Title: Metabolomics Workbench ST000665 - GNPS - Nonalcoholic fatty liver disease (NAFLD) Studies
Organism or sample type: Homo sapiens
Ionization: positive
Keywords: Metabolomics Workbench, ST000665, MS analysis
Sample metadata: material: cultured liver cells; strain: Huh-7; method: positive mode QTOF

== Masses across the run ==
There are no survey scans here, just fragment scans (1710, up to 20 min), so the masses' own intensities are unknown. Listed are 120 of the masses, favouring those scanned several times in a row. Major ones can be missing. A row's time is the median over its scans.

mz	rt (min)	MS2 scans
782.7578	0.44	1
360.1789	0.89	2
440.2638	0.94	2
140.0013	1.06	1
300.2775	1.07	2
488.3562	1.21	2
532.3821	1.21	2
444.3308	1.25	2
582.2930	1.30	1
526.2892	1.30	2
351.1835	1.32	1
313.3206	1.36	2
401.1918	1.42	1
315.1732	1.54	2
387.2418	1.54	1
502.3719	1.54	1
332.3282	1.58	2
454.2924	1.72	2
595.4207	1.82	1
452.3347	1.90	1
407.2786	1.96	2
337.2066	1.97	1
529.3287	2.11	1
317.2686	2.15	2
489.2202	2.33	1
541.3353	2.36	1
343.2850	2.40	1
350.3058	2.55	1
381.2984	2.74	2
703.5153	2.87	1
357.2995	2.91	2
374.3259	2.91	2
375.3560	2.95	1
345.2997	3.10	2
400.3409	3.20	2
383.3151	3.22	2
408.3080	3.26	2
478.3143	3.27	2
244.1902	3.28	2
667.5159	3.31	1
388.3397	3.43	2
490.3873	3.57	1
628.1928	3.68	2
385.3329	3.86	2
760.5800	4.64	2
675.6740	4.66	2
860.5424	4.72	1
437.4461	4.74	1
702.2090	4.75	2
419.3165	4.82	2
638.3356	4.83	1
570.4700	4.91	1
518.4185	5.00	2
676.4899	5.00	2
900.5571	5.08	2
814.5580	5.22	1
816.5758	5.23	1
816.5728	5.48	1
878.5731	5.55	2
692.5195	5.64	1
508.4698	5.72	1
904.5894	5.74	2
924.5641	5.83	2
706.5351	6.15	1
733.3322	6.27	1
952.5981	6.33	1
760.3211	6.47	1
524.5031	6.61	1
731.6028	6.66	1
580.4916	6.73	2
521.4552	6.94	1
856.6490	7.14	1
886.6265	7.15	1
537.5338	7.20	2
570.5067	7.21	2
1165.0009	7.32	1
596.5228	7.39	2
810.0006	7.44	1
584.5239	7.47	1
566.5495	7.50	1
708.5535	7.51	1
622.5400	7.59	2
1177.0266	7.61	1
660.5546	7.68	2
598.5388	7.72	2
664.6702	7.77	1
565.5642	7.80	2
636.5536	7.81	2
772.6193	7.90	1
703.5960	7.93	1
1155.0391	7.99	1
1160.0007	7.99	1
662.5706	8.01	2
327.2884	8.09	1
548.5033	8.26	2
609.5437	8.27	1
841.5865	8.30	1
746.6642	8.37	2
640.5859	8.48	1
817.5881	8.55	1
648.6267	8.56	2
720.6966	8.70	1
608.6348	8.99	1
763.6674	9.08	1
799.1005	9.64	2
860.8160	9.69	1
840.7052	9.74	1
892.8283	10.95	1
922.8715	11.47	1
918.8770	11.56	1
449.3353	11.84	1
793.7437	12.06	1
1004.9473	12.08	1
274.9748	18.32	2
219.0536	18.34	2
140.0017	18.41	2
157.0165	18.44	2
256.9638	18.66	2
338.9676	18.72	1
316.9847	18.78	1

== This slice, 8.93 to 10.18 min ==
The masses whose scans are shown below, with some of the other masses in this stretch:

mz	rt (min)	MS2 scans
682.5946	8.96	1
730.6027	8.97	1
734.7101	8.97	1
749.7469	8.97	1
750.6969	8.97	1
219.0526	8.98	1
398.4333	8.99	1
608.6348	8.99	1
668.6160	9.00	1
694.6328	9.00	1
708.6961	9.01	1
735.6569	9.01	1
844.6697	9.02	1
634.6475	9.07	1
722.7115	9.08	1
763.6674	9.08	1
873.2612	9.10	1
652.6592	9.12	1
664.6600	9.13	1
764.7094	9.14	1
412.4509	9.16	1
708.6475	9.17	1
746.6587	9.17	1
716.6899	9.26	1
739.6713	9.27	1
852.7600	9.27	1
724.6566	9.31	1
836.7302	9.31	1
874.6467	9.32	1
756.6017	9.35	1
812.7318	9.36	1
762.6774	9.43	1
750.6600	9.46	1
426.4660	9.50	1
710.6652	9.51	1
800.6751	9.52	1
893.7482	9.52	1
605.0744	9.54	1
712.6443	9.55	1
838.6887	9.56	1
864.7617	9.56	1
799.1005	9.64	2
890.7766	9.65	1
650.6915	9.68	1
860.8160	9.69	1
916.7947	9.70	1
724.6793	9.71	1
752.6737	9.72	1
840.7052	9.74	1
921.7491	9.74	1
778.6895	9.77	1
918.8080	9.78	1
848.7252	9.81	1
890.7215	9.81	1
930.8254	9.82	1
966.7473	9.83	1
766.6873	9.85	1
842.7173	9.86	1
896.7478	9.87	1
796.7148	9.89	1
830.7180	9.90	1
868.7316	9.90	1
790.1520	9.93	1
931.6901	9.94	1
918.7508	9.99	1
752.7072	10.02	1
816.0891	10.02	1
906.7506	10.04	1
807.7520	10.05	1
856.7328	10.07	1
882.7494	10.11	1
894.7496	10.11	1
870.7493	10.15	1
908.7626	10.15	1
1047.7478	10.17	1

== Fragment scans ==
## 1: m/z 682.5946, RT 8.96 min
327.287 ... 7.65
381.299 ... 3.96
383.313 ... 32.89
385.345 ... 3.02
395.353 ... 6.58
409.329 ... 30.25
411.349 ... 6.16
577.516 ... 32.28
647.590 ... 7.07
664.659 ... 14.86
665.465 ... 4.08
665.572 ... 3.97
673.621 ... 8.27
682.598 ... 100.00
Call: Likely formula C41H76O6 ([M+NH4]+, ion C41H80NO6+). Likely class: Glycerolipids.
Fragment ions: 327.287 C20H39O3+; 381.299 C23H41O4+; 383.313 C23H43O4+; 395.353 C25H47O3+; 409.329 C25H45O4+; 411.349 C25H47O4+; 577.516 C37H69O4+ (C4H11NO2 lost); 665.572 C41H77O6+ (NH3 lost); 682.598 C41H80NO6+ precursor

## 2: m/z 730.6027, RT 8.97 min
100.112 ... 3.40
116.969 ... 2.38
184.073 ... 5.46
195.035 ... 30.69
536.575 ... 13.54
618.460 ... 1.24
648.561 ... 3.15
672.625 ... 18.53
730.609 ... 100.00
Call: Tentative formulas, best first: C42H85NO6P+ 0.20. Small ions: 100.112 C6H14N+.

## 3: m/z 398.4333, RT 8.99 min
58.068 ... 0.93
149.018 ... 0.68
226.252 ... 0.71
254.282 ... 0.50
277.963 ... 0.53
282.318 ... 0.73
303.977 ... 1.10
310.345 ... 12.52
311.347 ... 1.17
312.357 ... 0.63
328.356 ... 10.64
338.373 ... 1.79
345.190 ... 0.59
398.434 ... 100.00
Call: Best ion formula, uncertain: C26H56NO+. A better scan would help confirm this.
Fragment ions: 226.252 C15H32N+ (C11H24O lost); 310.345 C21H44N+ (C5H12O lost); 328.356 C21H46NO+ (C5H10 lost); 398.434 C26H56NO+ precursor

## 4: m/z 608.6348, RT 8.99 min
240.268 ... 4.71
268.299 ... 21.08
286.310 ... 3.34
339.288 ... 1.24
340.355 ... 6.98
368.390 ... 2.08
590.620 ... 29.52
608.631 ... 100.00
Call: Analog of Cer 40:0;O2; mass difference -15.9949, -O. Likely C40H81NO2, observed as [M+H]+. Likely change: one oxygen fewer (a deoxy form). The scaffold is a hypothesis.
Fragment ions: 240.268 C16H34N+; 268.299 C18H38N+; 286.310 C18H40NO+; 340.355 C22H46NO+; 368.390 C24H50NO+; 590.620 C40H80NO+ (H2O lost); 608.631 C40H82NO2+ precursor

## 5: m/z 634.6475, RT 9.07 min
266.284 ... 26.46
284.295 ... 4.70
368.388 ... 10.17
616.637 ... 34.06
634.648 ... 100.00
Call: Composition C42H84NO2+; not identified further.
Fragment ions: 266.284 C18H36N+; 284.295 C18H38NO+; 368.388 C24H50NO+; 616.637 C42H82NO+ (H2O lost); 634.648 C42H84NO2+ precursor

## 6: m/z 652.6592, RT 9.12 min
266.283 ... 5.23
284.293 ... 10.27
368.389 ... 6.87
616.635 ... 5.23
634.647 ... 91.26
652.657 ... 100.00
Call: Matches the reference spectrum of Cer 42:0;O2: C42H85NO3, ion [M+H]+. Only the total of carbons and double bonds is known.
Fragment ions: 266.283 C18H36N+; 284.293 C18H38NO+; 368.389 C24H50NO+; 634.647 C42H84NO2+ (H2O lost); 652.657 C42H86NO3+ precursor

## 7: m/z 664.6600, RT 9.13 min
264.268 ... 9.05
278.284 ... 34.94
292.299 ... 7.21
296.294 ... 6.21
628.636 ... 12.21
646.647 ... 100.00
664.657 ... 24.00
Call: Composition C43H86NO3+; not identified further.
Fragment ions: 264.268 C18H34N+; 278.284 C19H36N+; 292.299 C20H38N+; 296.294 C19H38NO+; 628.636 C43H82NO+ (2 H2O lost); 646.647 C43H84NO2+ (H2O lost); 664.657 C43H86NO3+ precursor

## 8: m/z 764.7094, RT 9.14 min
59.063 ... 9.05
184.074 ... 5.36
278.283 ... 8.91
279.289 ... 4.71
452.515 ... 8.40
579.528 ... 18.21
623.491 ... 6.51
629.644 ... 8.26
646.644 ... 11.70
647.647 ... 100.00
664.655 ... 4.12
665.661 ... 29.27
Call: Best ion formula, uncertain: C48H94NO5+.
Fragment ions: 278.283 C19H36N+; 646.644 C47H82+•; 647.647 C47H83+; 665.661 C47H85O+

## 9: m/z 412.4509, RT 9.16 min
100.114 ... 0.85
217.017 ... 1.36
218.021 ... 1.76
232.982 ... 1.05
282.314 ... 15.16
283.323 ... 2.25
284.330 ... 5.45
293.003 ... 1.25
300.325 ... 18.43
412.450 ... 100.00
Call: Likely formula C27H58NO ([M]+, ion C27H58NO+). Likely class: Organonitrogen compounds.
Fragment ions: 282.314 C19H40N+ (C8H18O lost); 284.330 C19H42N+ (C8H16O lost); 300.325 C19H42NO+ (C8H16 lost); 412.450 C27H58NO+ precursor

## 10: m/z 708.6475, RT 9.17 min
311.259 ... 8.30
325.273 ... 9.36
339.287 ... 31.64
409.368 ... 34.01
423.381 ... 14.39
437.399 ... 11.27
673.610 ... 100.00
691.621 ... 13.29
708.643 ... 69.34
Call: Lipid: DG 41:2 (C44H82O5, [M+NH4]+). Only the total of carbons and double bonds is known.
Fragment ions: 311.259 C19H35O3+; 325.273 C20H37O3+; 409.368 C26H49O3+; 423.381 C27H51O3+; 437.399 C28H53O3+; 673.610 C44H81O4+ (H2O + NH3 lost); 691.621 C44H83O5+ (NH3 lost); 708.643 C44H86NO5+ precursor

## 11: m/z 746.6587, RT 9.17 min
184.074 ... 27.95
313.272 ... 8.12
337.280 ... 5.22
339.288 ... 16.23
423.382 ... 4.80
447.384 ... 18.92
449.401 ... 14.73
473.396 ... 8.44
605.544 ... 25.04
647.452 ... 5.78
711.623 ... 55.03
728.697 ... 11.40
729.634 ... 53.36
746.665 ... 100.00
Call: [M+NH4]+ of DG 44:4, C47H84O5 (rule-based lipid annotation). Sum composition; the individual chains are not resolved.
Fragment ions: 313.272 C19H37O3+; 339.288 C21H39O3+; 423.382 C27H51O3+; 447.384 C29H51O3+; 449.401 C29H53O3+; 473.396 C31H53O3+; 729.634 C47H85O5+ (NH3 lost); 746.665 C47H88NO5+ precursor

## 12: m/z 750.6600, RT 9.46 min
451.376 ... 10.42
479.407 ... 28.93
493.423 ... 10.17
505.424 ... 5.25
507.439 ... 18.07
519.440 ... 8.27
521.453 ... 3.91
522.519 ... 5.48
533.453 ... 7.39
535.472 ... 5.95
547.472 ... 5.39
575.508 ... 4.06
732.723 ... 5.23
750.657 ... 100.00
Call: [M+NH4]+ of TG 43:2, C46H84O6 (rule-based lipid annotation). Only the total of carbons and double bonds is known.
Fragment ions: 451.376 C28H51O4+; 479.407 C30H55O4+; 493.423 C31H57O4+; 505.424 C32H57O4+; 507.439 C32H59O4+; 519.440 C33H59O4+; 521.453 C33H61O4+; 533.453 C34H61O4+; 535.472 C34H63O4+; 547.472 C35H63O4+; 750.657 C46H88NO6+ precursor

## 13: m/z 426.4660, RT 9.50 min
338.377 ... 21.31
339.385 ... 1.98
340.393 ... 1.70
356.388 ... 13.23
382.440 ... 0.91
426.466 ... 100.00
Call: Composition C28H60NO+; not identified further. Likely class: Organonitrogen compounds.
Fragment ions: 338.377 C23H48N+ (C5H12O lost); 340.393 C23H50N+ (C5H10O lost); 356.388 C23H50NO+ (C5H10 lost); 382.440 C26H56N+ (C2H4O lost); 426.466 C28H60NO+ precursor

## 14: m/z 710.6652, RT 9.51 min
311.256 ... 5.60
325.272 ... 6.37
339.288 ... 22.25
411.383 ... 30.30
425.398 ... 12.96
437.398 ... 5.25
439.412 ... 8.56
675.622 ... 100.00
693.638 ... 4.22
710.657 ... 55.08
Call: diacylglycerol; DG 41:1; C44H84O5; [M+NH4]+.
Fragment ions: 311.256 C19H35O3+; 325.272 C20H37O3+; 339.288 C21H39O3+; 411.383 C26H51O3+; 425.398 C27H53O3+; 437.398 C28H53O3+; 439.412 C28H55O3+; 693.638 C44H85O5+ (NH3 lost); 710.657 C44H88NO5+ precursor

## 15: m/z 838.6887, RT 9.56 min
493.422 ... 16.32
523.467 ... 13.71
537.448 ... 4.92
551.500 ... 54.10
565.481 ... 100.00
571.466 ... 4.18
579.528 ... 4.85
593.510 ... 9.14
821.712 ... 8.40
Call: Likely formula C53H88O6 ([M+NH4]+, ion C53H92NO6+). Likely class: Glycerolipids.
Fragment ions: 493.422 C31H57O4+; 537.448 C33H61O5+; 551.500 C35H67O4+; 565.481 C35H65O5+; 593.510 C37H69O5+

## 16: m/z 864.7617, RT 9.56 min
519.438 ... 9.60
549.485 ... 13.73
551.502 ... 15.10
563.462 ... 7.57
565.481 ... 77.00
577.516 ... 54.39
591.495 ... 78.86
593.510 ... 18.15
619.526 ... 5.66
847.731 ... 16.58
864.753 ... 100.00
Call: Precursor ion composition C53H102NO7+; no structure assigned.
Fragment ions: 519.438 C33H59O4+; 549.485 C35H65O4+; 551.502 C35H67O4+; 565.481 C35H65O5+; 577.516 C37H69O4+; 591.495 C37H67O5+; 593.510 C37H69O5+; 619.526 C39H71O5+

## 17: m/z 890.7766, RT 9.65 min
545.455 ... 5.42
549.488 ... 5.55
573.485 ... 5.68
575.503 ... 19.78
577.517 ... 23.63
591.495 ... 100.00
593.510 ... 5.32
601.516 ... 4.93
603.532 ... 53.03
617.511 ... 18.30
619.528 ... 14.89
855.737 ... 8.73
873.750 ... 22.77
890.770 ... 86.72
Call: Tentative: TG 52:3;O (C55H100O7, [M+NH4]+). Sum composition; the individual chains are not resolved. (triacylglycerol).
Fragment ions: 577.517 C37H69O4+; 591.495 C37H67O5+; 593.510 C37H69O5+; 601.516 C39H69O4+; 603.532 C39H71O4+; 617.511 C39H69O5+; 890.770 C55H104NO7+ precursor

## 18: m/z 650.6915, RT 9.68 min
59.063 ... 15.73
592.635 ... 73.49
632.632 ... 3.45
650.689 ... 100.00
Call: Tentative formulas, best first: C42H88N3O+ 0.09.

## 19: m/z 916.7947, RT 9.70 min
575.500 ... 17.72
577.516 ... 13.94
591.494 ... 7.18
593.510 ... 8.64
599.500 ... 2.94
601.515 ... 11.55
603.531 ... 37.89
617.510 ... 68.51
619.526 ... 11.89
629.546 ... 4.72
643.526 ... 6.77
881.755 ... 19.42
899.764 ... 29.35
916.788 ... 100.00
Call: Tentative: TG 54:4;O (C57H102O7, [M+NH4]+). (triacylglycerol).
Fragment ions: 599.500 C39H67O4+; 601.515 C39H69O4+; 603.531 C39H71O4+; 617.510 C39H69O5+; 619.526 C39H71O5+; 899.764 C57H103O7+ (NH3 lost); 916.788 C57H106NO7+ precursor

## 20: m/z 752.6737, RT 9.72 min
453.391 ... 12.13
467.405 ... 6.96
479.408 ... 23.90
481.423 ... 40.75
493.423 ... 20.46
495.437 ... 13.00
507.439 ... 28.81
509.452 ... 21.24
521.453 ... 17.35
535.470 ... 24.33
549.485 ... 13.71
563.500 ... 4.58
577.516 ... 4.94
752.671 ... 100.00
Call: triacylglycerol; TG 43:1; C46H86O6; [M+NH4]+.
Fragment ions: 453.391 C28H53O4+; 479.408 C30H55O4+; 481.423 C30H57O4+; 493.423 C31H57O4+; 495.437 C31H59O4+; 507.439 C32H59O4+; 521.453 C33H61O4+; 535.470 C34H63O4+; 549.485 C35H65O4+; 563.500 C36H67O4+ (C10H23NO2 lost); 577.516 C37H69O4+ (C9H21NO2 lost); 752.671 C46H90NO6+ precursor

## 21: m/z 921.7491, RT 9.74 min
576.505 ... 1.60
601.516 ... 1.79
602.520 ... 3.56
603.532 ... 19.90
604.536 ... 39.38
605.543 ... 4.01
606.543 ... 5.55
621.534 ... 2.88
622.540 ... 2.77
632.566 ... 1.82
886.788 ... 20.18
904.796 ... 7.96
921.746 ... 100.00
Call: Elutes with scan 19, and the two masses fit one molecule, C57H102O7, as [M+NH4]+ there and [M+Na]+ here. The ion is then C57H102NaO7+.

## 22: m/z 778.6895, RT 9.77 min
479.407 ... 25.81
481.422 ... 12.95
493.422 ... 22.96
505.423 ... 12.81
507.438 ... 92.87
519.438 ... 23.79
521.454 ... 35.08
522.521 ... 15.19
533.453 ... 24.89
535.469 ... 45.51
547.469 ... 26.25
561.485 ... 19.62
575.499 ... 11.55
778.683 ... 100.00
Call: Lipid: TG 45:2 (C48H88O6, [M+NH4]+). Sum composition; the individual chains are not resolved.
Fragment ions: 479.407 C30H55O4+; 481.422 C30H57O4+; 493.422 C31H57O4+; 505.423 C32H57O4+; 507.438 C32H59O4+; 519.438 C33H59O4+; 521.454 C33H61O4+; 522.521 C34H68NO2+; 533.453 C34H61O4+; 535.469 C34H63O4+; 547.469 C35H63O4+; 561.485 C36H65O4+; 778.683 C48H92NO6+ precursor

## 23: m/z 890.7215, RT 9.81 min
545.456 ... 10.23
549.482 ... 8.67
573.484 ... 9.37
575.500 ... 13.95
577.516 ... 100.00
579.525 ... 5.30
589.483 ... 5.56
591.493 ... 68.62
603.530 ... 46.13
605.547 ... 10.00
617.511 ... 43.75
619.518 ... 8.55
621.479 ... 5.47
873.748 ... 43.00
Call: Likely formula C57H92O6 ([M+NH4]+, ion C57H96NO6+).
Fragment ions: 545.456 C35H61O4+; 573.484 C37H65O4+; 575.500 C37H67O4+; 577.516 C37H69O4+; 589.483 C37H65O5+; 605.547 C39H73O4+; 617.511 C39H69O5+

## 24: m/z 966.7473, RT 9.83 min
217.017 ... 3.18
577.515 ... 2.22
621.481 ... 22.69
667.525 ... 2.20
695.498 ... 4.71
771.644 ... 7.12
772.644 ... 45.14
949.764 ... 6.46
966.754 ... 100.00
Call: Composition C63H100NO6+; not identified further. Likely class: Glycerolipids.
Fragment ions: 577.515 C37H69O4+; 667.525 C43H71O5+; 966.754 C63H100NO6+ precursor

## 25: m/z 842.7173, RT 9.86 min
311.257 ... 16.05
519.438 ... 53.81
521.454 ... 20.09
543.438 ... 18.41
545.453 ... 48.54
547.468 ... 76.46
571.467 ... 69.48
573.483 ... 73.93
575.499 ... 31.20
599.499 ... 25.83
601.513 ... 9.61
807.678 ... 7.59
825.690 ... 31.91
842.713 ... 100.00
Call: Formula only (level 4): ion C53H96NO6+; adduct uncertain.
Fragment ions: 311.257 C19H35O3+; 519.438 C33H59O4+; 521.454 C33H61O4+; 543.438 C35H59O4+; 545.453 C35H61O4+; 547.468 C35H63O4+; 599.499 C39H67O4+; 842.713 C53H96NO6+ precursor

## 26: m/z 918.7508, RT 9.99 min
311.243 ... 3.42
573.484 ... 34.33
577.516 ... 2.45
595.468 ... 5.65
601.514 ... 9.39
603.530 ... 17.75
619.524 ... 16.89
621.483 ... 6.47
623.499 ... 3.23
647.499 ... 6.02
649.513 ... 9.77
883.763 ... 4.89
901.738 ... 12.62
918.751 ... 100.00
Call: [M+NH4]+ of TG 56:9, C59H96O6 (rule-based lipid annotation).
Fragment ions: 573.484 C37H65O4+; 577.516 C37H69O4+; 595.468 C39H63O4+; 603.530 C39H71O4+; 621.483 C41H65O4+; 623.499 C41H67O4+; 647.499 C43H67O4+; 918.751 C59H100NO6+ precursor

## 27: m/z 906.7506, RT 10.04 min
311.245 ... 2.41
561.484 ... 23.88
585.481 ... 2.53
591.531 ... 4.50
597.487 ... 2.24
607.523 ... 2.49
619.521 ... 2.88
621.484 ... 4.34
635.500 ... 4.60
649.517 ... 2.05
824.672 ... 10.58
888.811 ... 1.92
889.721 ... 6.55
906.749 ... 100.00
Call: Composition C58H100NO6+; not identified further. Likely class: Glycerolipids.
Fragment ions: 561.484 C36H65O4+; 591.531 C38H71O4+; 597.487 C39H65O4+; 619.521 C38H69NO5+•; 621.484 C41H65O4+; 635.500 C42H67O4+; 649.517 C43H69O4+; 824.672 C52H90NO6+ (C6H10 lost); 906.749 C58H100NO6+ precursor

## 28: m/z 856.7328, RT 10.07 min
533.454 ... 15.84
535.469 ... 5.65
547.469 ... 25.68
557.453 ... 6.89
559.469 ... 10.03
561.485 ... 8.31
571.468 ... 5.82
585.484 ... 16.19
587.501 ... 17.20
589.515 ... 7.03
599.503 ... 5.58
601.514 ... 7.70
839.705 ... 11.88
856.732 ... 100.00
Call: Composition C54H98NO6+; not identified further. Likely class: Glycerolipids.
Fragment ions: 533.454 C34H61O4+; 535.469 C34H63O4+; 547.469 C35H63O4+; 557.453 C36H61O4+; 559.469 C36H63O4+; 561.485 C36H65O4+; 571.468 C37H63O4+; 585.484 C38H65O4+; 587.501 C38H67O4+; 589.515 C38H69O4+; 599.503 C39H67O4+; 601.514 C39H69O4+; 856.732 C54H98NO6+ precursor

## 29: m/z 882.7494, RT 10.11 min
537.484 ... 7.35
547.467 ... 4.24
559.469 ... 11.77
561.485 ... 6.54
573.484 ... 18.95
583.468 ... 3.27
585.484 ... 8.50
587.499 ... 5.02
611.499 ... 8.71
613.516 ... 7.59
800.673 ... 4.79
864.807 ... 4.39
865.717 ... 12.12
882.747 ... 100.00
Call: Level 4: C56H100NO6+.
Fragment ions: 537.484 C34H65O4+; 559.469 C36H63O4+; 561.485 C36H65O4+; 573.484 C37H65O4+; 583.468 C38H63O4+; 585.484 C38H65O4+; 611.499 C40H67O4+; 613.516 C40H69O4+; 800.673 C50H90NO6+ (C6H10 lost); 882.747 C56H100NO6+ precursor

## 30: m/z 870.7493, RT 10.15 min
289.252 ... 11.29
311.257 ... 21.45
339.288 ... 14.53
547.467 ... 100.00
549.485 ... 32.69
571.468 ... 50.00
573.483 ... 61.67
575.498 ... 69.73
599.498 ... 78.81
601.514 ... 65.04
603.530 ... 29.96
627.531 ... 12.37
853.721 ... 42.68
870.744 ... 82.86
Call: Formula only (level 4): ion C55H100NO6+; adduct uncertain.
Fragment ions: 289.252 C20H33O+; 311.257 C19H35O3+; 339.288 C21H39O3+; 549.485 C35H65O4+; 571.468 C37H63O4+; 603.530 C39H71O4+; 627.531 C41H71O4+; 870.744 C55H100NO6+ precursor

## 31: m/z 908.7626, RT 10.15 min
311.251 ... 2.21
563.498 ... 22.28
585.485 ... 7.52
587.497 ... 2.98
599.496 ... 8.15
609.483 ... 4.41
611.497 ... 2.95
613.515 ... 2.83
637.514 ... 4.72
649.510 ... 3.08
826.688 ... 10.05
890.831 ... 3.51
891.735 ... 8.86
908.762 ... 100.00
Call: Formula only (level 4): ion C58H102NO6+; adduct uncertain.
Fragment ions: 585.485 C38H65O4+; 609.483 C40H65O4+; 613.515 C40H69O4+; 649.510 C42H67NO4+•; 826.688 C52H92NO6+ (C6H10 lost); 908.762 C58H102NO6+ precursor

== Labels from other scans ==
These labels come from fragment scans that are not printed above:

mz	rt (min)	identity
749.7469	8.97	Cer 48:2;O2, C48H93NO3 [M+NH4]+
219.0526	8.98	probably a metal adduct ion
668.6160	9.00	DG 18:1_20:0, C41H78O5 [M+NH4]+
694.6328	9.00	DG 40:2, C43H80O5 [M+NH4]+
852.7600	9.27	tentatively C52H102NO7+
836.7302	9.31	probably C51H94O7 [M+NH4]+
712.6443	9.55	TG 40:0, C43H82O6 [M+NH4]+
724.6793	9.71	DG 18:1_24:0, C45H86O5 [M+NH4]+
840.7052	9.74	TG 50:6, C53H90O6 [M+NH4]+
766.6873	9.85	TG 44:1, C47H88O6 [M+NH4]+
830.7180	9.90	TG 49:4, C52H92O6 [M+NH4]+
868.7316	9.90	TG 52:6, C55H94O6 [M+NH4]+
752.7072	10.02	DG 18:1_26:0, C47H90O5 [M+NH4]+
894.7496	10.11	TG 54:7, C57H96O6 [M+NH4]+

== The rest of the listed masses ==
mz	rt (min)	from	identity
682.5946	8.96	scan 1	probably C41H76O6 [M+NH4]+
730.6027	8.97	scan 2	unlabelled
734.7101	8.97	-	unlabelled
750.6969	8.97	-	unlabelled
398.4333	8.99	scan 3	tentatively C26H56NO+
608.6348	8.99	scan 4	probably C40H81NO2 [M+H]+
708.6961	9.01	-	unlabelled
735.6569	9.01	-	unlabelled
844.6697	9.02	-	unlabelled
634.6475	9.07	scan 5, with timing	probably [M+H-H2O]+ of the molecule that gives 652.6592 (putatively Cer 42:0;O2)
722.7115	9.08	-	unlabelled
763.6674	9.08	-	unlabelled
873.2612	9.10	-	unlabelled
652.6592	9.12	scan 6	putatively Cer 42:0;O2, C42H85NO3 [M+H]+
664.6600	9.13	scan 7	C43H86NO3+
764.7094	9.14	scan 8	tentatively C48H94NO5+
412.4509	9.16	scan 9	probably C27H58NO [M]+
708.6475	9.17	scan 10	DG 41:2, C44H82O5 [M+NH4]+
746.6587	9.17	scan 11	DG 44:4, C47H84O5 [M+NH4]+
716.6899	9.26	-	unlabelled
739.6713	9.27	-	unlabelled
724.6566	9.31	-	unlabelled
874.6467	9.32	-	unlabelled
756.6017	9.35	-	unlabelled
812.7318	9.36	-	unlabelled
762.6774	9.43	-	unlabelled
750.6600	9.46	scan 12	TG 43:2, C46H84O6 [M+NH4]+
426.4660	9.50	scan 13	C28H60NO+
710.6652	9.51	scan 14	DG 41:1, C44H84O5 [M+NH4]+
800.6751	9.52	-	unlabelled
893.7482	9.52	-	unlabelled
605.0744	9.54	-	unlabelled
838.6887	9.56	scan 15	probably C53H88O6 [M+NH4]+
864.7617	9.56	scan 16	C53H102NO7+
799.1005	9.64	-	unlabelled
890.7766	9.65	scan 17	tentatively TG 52:3;O or an isomer, C55H100O7 [M+NH4]+
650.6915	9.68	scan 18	unlabelled
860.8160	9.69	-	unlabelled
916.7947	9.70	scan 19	tentatively TG 54:4;O or an isomer, C57H102O7 [M+NH4]+
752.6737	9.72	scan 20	TG 43:1, C46H86O6 [M+NH4]+
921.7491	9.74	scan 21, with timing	probably [M+Na]+ of the molecule that gives 916.7947 (tentatively TG 54:4;O or an isomer)
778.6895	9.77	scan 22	TG 45:2, C48H88O6 [M+NH4]+
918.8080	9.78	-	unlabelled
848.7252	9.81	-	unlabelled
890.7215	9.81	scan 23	probably C57H92O6 [M+NH4]+
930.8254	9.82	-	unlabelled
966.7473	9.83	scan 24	C63H100NO6+
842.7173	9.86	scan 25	C53H96NO6+
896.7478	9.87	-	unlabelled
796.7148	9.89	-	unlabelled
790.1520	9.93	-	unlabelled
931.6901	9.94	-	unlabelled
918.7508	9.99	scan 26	TG 56:9, C59H96O6 [M+NH4]+
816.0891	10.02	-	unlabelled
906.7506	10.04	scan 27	C58H100NO6+
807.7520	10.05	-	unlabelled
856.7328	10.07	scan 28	C54H98NO6+
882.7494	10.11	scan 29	C56H100NO6+
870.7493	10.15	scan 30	C55H100NO6+
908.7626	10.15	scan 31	C58H102NO6+
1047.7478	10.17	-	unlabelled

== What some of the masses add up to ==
- At 9.12 min, 2 masses probably come from one molecule, putatively Cer 42:0;O2 (C42H85NO3): 652.6592 [M+H]+ and 634.6475 [M+H-H2O]+.
- At 9.70 min, 2 masses probably come from one molecule, tentatively TG 54:4;O or an isomer (C57H102O7): 916.7947 [M+NH4]+ and 921.7491 [M+Na]+.